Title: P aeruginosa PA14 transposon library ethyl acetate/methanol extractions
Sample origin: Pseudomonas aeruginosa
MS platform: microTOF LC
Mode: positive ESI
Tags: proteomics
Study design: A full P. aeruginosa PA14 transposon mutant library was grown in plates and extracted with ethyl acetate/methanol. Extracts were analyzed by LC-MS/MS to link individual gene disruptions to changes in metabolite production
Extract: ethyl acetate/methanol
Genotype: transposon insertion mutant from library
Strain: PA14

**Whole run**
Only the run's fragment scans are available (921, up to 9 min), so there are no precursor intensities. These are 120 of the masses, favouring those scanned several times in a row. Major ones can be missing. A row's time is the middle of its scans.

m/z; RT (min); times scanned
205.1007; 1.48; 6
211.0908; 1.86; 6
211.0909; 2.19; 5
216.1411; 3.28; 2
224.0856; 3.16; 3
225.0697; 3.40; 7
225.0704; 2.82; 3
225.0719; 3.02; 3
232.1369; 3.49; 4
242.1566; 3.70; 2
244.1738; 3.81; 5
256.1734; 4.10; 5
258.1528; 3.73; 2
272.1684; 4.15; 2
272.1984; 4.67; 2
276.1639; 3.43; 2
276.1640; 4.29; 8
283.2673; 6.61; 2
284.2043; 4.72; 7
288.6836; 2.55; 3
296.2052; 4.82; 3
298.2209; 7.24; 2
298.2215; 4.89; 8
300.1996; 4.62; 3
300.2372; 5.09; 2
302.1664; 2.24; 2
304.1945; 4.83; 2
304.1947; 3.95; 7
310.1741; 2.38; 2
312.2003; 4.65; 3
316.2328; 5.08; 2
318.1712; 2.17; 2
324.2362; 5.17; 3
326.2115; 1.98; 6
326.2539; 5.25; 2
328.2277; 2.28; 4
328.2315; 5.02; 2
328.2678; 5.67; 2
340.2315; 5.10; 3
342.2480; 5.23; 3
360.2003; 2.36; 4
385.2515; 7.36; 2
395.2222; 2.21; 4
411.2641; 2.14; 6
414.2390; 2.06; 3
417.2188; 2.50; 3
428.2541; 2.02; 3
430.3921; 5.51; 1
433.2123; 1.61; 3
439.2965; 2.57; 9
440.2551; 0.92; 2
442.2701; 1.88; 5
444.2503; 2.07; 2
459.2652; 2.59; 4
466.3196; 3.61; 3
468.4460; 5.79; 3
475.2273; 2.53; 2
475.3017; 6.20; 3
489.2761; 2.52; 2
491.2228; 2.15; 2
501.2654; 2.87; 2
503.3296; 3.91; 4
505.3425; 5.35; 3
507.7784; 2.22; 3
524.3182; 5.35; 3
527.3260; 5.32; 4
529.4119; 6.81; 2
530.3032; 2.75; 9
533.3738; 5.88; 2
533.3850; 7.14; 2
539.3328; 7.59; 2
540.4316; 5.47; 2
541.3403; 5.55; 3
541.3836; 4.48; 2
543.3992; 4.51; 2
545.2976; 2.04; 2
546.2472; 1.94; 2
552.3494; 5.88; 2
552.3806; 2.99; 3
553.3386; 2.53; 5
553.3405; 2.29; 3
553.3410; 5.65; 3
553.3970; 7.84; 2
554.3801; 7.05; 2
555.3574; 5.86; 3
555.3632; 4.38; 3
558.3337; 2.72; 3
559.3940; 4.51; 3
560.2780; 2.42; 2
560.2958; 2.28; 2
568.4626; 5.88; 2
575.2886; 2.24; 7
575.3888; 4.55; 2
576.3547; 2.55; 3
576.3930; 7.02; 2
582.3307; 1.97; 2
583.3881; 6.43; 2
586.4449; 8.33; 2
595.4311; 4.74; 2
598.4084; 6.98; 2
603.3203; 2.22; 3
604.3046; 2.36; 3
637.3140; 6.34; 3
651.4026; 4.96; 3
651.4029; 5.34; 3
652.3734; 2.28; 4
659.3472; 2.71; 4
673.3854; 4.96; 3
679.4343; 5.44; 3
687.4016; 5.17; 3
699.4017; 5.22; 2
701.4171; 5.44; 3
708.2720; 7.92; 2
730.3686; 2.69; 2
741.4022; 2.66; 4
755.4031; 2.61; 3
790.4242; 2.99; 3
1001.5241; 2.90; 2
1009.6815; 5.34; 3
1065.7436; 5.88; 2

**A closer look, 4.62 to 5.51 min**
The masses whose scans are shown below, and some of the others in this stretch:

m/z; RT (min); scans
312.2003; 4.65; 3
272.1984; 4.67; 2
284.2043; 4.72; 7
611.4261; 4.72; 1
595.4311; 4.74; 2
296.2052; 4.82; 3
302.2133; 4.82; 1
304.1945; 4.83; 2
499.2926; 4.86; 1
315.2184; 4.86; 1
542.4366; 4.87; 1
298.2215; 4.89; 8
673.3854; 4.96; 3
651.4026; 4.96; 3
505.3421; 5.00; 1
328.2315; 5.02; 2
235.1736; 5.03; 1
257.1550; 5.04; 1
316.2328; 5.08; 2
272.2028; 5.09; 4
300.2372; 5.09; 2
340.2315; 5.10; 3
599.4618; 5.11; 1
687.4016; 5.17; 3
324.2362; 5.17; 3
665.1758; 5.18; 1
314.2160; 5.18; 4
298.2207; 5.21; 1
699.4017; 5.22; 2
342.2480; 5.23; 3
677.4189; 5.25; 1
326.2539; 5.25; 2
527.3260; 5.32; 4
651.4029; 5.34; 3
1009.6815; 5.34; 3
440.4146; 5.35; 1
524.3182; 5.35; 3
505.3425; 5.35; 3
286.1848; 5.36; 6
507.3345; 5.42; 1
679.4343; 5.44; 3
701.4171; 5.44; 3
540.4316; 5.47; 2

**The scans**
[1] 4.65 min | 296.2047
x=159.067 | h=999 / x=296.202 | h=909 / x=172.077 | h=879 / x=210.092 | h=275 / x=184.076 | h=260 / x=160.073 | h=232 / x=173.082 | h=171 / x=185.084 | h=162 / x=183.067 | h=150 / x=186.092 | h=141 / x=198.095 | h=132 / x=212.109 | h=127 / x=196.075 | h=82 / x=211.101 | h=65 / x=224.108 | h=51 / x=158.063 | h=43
Fragments: 210.092 C14H12NO+, 186.092 C12H12NO+, 184.076 C12H10NO+, 172.077 C11H10NO+. Ion formula probably C20H26NO+.

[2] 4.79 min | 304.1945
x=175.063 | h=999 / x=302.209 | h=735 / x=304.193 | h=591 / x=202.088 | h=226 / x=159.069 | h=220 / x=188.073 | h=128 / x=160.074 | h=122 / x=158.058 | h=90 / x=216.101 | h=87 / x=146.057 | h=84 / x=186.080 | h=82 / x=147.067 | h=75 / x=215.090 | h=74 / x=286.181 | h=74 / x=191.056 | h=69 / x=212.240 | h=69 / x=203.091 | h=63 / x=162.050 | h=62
Ion formula probably C18H26NO3+. A better scan would help confirm this.

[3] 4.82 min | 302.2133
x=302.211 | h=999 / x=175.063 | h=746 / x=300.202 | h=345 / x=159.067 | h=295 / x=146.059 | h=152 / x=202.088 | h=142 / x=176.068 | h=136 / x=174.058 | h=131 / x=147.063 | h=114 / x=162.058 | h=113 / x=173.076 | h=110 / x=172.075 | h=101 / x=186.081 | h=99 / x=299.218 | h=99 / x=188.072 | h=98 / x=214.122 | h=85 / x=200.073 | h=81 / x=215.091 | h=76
Peaks explained: 202.088 C12H12NO2+, 172.075 C11H10NO+, 146.059 C9H8NO+. Ion formula probably C19H28NO2+.

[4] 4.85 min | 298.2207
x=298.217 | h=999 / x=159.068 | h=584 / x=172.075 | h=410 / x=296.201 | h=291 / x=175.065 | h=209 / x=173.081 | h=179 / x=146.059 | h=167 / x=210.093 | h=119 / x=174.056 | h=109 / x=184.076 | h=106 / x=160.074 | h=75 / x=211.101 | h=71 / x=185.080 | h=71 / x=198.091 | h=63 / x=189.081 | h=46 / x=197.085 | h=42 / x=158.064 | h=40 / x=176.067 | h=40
Ion formula probably C20H28NO+. A better scan would help confirm this.

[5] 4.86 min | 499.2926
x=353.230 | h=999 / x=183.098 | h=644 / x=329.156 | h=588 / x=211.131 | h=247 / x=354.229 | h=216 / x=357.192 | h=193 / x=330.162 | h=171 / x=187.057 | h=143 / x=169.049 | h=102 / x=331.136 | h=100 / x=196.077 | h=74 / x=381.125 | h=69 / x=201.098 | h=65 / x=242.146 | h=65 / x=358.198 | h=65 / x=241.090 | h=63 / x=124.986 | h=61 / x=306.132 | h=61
Neutral losses: C6H10O4 to 353.230. Tentatively CCCCCCCC(CC(=O)O)OC(=O)CC(CCCCC)OC1OC(C)C(O)C(O)C1O or a related isomer (C24H44O9, [M+Na]+). Likely class: Fatty Acyls.
Candidates for C24H44O9 [M+Na]+, with the chance of each: CCCCCCCC(CC(=O)O)OC(=O)CC(CCCCC)OC1OC(C)C(O)C(O)C1O 0.14; CCCCCCCC(CC(=O)OC(CCCCC)CC(=O)O)OC1OC(C)C(O)C(O)C1O (in silico) 0.05; something else 0.81

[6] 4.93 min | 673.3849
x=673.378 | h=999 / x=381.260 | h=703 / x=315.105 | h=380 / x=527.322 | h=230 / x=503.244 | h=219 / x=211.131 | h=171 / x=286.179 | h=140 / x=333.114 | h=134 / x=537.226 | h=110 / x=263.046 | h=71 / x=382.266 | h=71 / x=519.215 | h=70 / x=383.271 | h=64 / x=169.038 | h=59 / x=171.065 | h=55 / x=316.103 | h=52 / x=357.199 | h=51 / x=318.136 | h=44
Neutral losses: C6H10O4 to 527.322. Tentatively Rha-Rha-C10-C10, CCCCCCCC(CC(=O)O)OC(=O)CC(CCCCCCC)OC1OC(C)C(O)C(O)C1OC1OC(C)C(O)C(O)C1O or a related isomer (C32H58O13, [M+Na]+). Likely class: Fatty Acyls.

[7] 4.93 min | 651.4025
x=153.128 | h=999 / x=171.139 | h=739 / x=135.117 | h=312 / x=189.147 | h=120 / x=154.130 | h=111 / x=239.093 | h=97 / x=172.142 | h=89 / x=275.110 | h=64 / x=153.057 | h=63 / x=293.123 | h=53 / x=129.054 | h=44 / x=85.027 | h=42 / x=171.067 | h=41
Elutes with scan 6, and together they fit one molecule, C32H58O13, as [M+Na]+ there and [M+H]+ here. Tentatively Rha-Rha-C10-C10, CCCCCCCC(CC(=O)O)OC(=O)CC(CCCCCCC)OC1OC(C)C(O)C(O)C1OC1OC(C)C(O)C(O)C1O or a related isomer (C32H58O13, [M+H]+). Likely class: Fatty Acyls.

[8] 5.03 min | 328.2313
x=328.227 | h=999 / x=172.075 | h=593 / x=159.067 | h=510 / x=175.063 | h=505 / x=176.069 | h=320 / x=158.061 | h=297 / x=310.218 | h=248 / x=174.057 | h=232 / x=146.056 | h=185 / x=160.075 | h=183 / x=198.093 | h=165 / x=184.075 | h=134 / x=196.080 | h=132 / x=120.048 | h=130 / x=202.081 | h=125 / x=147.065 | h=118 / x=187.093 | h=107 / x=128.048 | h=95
Neutral losses: H2O to 310.218. Likely formula C21H29NO2 ([M+H]+, ion C21H30NO2+). A better scan would help confirm this.
Candidates for C21H29NO2 [M+H]+, with the chance of each: CCCCCCC=CCCCCc1cc(O)c2ccccc2[n+]1[O-] (in silico) 0.09; 1-hydroxy-3-methyl-2-[(E)-undec-2-enyl]quinolin-4-one, CCCCCCCCC=CCc1c(C)c(=O)c2ccccc2n1O 0.06; something else 0.85

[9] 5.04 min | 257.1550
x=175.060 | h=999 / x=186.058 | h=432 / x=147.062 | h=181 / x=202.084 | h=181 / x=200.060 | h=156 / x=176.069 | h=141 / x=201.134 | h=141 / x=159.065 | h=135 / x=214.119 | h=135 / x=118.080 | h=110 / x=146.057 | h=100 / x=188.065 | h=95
Ion formula probably C17H21O2+. This ion alone may not settle the call. Much of the strong signal is not assigned to this ion.

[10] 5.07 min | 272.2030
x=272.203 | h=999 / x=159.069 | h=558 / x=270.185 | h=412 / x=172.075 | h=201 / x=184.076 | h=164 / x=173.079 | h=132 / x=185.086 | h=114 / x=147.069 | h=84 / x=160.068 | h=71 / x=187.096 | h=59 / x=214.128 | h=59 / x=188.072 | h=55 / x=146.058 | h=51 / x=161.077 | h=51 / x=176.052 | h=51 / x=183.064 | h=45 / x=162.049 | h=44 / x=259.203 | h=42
Ion formula probably C18H26NO+. A better scan would help confirm this.

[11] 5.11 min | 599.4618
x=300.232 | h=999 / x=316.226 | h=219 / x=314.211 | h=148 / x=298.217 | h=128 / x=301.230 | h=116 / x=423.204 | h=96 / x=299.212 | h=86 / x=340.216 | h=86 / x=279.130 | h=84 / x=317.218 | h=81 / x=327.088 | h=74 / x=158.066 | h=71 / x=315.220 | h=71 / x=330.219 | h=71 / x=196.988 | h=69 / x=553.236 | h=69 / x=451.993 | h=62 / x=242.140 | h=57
Ion formula probably C40H59N2O2+. This ion alone may not settle the call.

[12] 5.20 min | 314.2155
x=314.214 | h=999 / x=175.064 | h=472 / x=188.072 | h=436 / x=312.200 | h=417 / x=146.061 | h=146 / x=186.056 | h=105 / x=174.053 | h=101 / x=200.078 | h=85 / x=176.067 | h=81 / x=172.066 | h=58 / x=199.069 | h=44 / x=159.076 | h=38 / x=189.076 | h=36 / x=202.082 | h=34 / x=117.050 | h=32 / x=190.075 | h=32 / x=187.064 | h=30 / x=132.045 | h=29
Likely metal adduct ion.

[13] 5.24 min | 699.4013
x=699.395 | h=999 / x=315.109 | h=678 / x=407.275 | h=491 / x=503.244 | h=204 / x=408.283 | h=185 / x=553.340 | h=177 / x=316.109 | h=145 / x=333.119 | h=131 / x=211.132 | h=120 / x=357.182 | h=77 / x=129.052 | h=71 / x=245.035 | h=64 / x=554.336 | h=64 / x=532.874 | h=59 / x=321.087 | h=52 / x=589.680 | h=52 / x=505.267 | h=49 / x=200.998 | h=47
Neutral losses: C6H10O4 to 553.340. Ion formula probably C34H60NaO13+. A better scan would help confirm this.

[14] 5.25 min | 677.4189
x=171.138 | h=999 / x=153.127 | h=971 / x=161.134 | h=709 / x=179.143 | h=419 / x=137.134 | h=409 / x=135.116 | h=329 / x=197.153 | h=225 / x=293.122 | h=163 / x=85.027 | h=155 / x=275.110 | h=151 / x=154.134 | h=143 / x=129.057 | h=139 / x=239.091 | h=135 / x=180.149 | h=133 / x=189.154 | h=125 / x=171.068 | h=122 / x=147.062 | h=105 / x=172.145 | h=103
Ion formula probably C34H61O13+. A better scan would help confirm this.
Candidates for C34H60O13 [M+H]+, with the chance of each: CCCCCC=CCCC(CC(=O)OC(CCCCCCC)CC(=O)O)OC1OC(C)C(O)C(O)C1OC1OC(C)C(O)C(O)C1O 0.17; CCCCCCC=CCC(CC(=O)O)OC(=O)CC(CCCCCCC)OC1OC(C)C(O)C(O)C1OC1OC(C)C(O)C(O)C1O 0.06; something else 0.77

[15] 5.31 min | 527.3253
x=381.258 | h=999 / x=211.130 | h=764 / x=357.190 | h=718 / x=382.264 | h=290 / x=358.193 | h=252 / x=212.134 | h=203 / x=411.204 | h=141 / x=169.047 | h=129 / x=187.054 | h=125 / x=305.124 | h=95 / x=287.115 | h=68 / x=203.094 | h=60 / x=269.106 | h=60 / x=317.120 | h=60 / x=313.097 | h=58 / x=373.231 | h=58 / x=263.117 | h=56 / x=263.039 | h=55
Likely Rha-C10-C10, CCCCCCCC(CC(=O)O)OC(=O)CC(CCCCCCC)OC1OC(C)C(O)C(O)C1O or a close isomer (C26H48O9, [M+Na]+). Likely class: Fatty Acyls.

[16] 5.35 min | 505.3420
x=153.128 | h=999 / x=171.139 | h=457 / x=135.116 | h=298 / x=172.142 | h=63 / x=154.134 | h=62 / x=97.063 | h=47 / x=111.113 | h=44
Comes out with scan 15, and the two masses fit one molecule, C26H48O9, as [M+Na]+ there and [M+H]+ here. Likely Rha-C10-C10, CCCCCCCC(CC(=O)O)OC(=O)CC(CCCCCCC)OC1OC(C)C(O)C(O)C1O or a close isomer (C26H48O9, [M+H]+). Likely class: Fatty Acyls.

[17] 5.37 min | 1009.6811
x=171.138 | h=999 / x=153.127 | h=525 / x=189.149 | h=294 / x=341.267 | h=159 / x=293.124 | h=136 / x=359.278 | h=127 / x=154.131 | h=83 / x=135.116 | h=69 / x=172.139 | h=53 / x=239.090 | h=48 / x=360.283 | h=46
Tentatively Rha-C10-C10, CCCCCCCC(CC(=O)O)OC(=O)CC(CCCCCCC)OC1OC(C)C(O)C(O)C1O or a related isomer (C26H48O9, [2M+H]+). This ion alone may not settle the call.

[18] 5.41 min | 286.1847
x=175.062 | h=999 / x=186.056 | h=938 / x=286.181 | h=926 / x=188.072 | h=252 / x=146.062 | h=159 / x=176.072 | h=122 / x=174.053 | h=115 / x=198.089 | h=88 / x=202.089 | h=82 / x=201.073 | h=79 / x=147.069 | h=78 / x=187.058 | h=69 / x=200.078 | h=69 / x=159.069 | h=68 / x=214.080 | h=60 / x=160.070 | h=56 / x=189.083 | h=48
Probably not a sample metabolite as such: calcium adduct ion, CaC15H29NNa+.

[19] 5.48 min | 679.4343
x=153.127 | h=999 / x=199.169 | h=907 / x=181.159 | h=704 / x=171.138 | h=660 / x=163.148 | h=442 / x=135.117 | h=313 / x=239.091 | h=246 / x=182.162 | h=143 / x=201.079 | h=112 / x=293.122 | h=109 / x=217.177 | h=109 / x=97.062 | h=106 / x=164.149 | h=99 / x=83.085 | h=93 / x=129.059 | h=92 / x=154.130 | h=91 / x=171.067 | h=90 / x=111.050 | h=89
Tentatively CCCCCCCCCC(CC(=O)OC(CCCCCCC)CC(=O)O)OC1OC(C)C(O)C(O)C1OC1OC(C)C(O)C(O)C1O or a related isomer (C34H62O13, [M+H]+). Likely class: Fatty Acyls.
Candidates for C34H62O13 [M+H]+, with the chance of each: CCCCCCCCCC(CC(=O)OC(CCCCCCC)CC(=O)O)OC1OC(C)C(O)C(O)C1OC1OC(C)C(O)C(O)C1O 0.18; CCCCCCCCCC(CC(=O)O)OC(=O)CC(CCCCCCC)OC1OC(C)C(O)C(O)C1OC1OC(C)C(O)C(O)C1O 0.14; something else 0.68

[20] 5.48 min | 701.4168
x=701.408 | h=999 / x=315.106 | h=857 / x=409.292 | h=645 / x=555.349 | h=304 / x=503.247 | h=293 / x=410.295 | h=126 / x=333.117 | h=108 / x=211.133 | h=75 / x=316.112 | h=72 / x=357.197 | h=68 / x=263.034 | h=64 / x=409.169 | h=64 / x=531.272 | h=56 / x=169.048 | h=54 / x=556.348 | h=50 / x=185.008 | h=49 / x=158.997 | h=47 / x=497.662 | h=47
Comes out with scan 19, and together they fit one molecule, C34H62O13, as [M+H]+ there and [M+Na]+ here. Without that clue: Fragments: 531.272 C24H44NaO11+, 211.133 C12H19O3+. Tentatively CCCCCCCCCC(CC(=O)O)OC(=O)CC(CCCCCCC)OC1OC(C)C(O)C(O)C1OC1OC(C)C(O)C(O)C1O or a related isomer (C34H62O13, [M+Na]+). Likely class: Fatty Acyls.
Candidates for C34H62O13 [M+Na]+, with the chance of each: CCCCCCCCCC(CC(=O)O)OC(=O)CC(CCCCCCC)OC1OC(C)C(O)C(O)C1OC1OC(C)C(O)C(O)C1O 0.38; something else 0.62

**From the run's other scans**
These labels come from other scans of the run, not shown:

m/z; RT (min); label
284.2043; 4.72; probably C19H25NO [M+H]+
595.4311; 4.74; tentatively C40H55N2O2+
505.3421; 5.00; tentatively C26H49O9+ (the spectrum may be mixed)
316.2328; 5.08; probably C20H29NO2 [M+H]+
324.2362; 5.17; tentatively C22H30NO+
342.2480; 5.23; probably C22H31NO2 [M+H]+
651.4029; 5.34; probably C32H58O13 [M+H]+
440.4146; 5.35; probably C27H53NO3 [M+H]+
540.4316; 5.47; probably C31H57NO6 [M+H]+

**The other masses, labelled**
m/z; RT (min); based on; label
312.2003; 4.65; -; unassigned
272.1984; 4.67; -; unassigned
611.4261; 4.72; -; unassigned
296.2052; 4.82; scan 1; tentatively C20H26NO+
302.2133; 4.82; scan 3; tentatively C19H28NO2+
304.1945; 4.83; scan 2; tentatively C18H26NO3+
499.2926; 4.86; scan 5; tentatively CCCCCCCC(CC(=O)O)OC(=O)CC(CCCCC)OC1OC(C)C(O)C(O)C1O or an isomer, C24H44O9 [M+Na]+
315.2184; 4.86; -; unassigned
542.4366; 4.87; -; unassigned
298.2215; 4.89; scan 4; tentatively C20H28NO+
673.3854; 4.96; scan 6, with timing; probably [M+Na]+ of the molecule that gives 651.4026 (tentatively Rha-Rha-C10-C10 or an isomer)
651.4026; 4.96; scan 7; tentatively Rha-Rha-C10-C10 or an isomer, C32H58O13 [M+H]+
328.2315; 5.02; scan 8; probably C21H29NO2 [M+H]+
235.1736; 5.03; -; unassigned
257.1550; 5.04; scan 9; tentatively C17H21O2+ (the spectrum may be mixed)
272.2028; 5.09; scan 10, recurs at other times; tentatively C18H26NO+ (perhaps background, or a peak's tail)
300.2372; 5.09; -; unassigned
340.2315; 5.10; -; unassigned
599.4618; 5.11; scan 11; tentatively C40H59N2O2+
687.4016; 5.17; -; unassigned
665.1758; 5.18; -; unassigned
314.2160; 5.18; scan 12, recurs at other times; probably a metal adduct ion (perhaps background, or a peak's tail)
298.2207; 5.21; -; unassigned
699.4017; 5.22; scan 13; tentatively C34H60NaO13+
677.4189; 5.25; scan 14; tentatively C34H61O13+
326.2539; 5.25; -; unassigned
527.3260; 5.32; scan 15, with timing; probably [M+Na]+ of the molecule that gives 505.3425 (likely Rha-C10-C10 or an isomer)
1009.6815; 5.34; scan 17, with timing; probably [2M+H]+ of the molecule that gives 505.3425 (likely Rha-C10-C10 or an isomer)
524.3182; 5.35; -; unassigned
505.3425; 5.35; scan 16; likely Rha-C10-C10 or an isomer, C26H48O9 [M+H]+
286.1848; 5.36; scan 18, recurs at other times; probably a calcium adduct ion (perhaps background, or a peak's tail)
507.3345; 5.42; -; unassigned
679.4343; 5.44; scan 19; tentatively CCCCCCCCCC(CC(=O)OC(CCCCCCC)CC(=O)O)OC1OC(C)C(O)C(O)C1OC1OC(C)C(O)C(O)C1O or an isomer, C34H62O13 [M+H]+
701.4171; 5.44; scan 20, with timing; tentatively CCCCCCCCCC(CC(=O)O)OC(=O)CC(CCCCCCC)OC1OC(C)C(O)C(O)C1OC1OC(C)C(O)C(O)C1O or an isomer, C34H62O13 [M+Na]+, though it may just be [M+Na]+ of the molecule that gives 679.4343 (C34H62O13)

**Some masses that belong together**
- At 4.96 min, 2 masses probably come from one molecule, tentatively Rha-Rha-C10-C10 or an isomer (C32H58O13): 651.4026 [M+H]+ and 673.3854 [M+Na]+.
- At 5.35 min, 3 masses probably come from one molecule, likely Rha-C10-C10 or an isomer (C26H48O9): 505.3425 [M+H]+, 527.3260 [M+Na]+ and 1009.6815 [2M+H]+.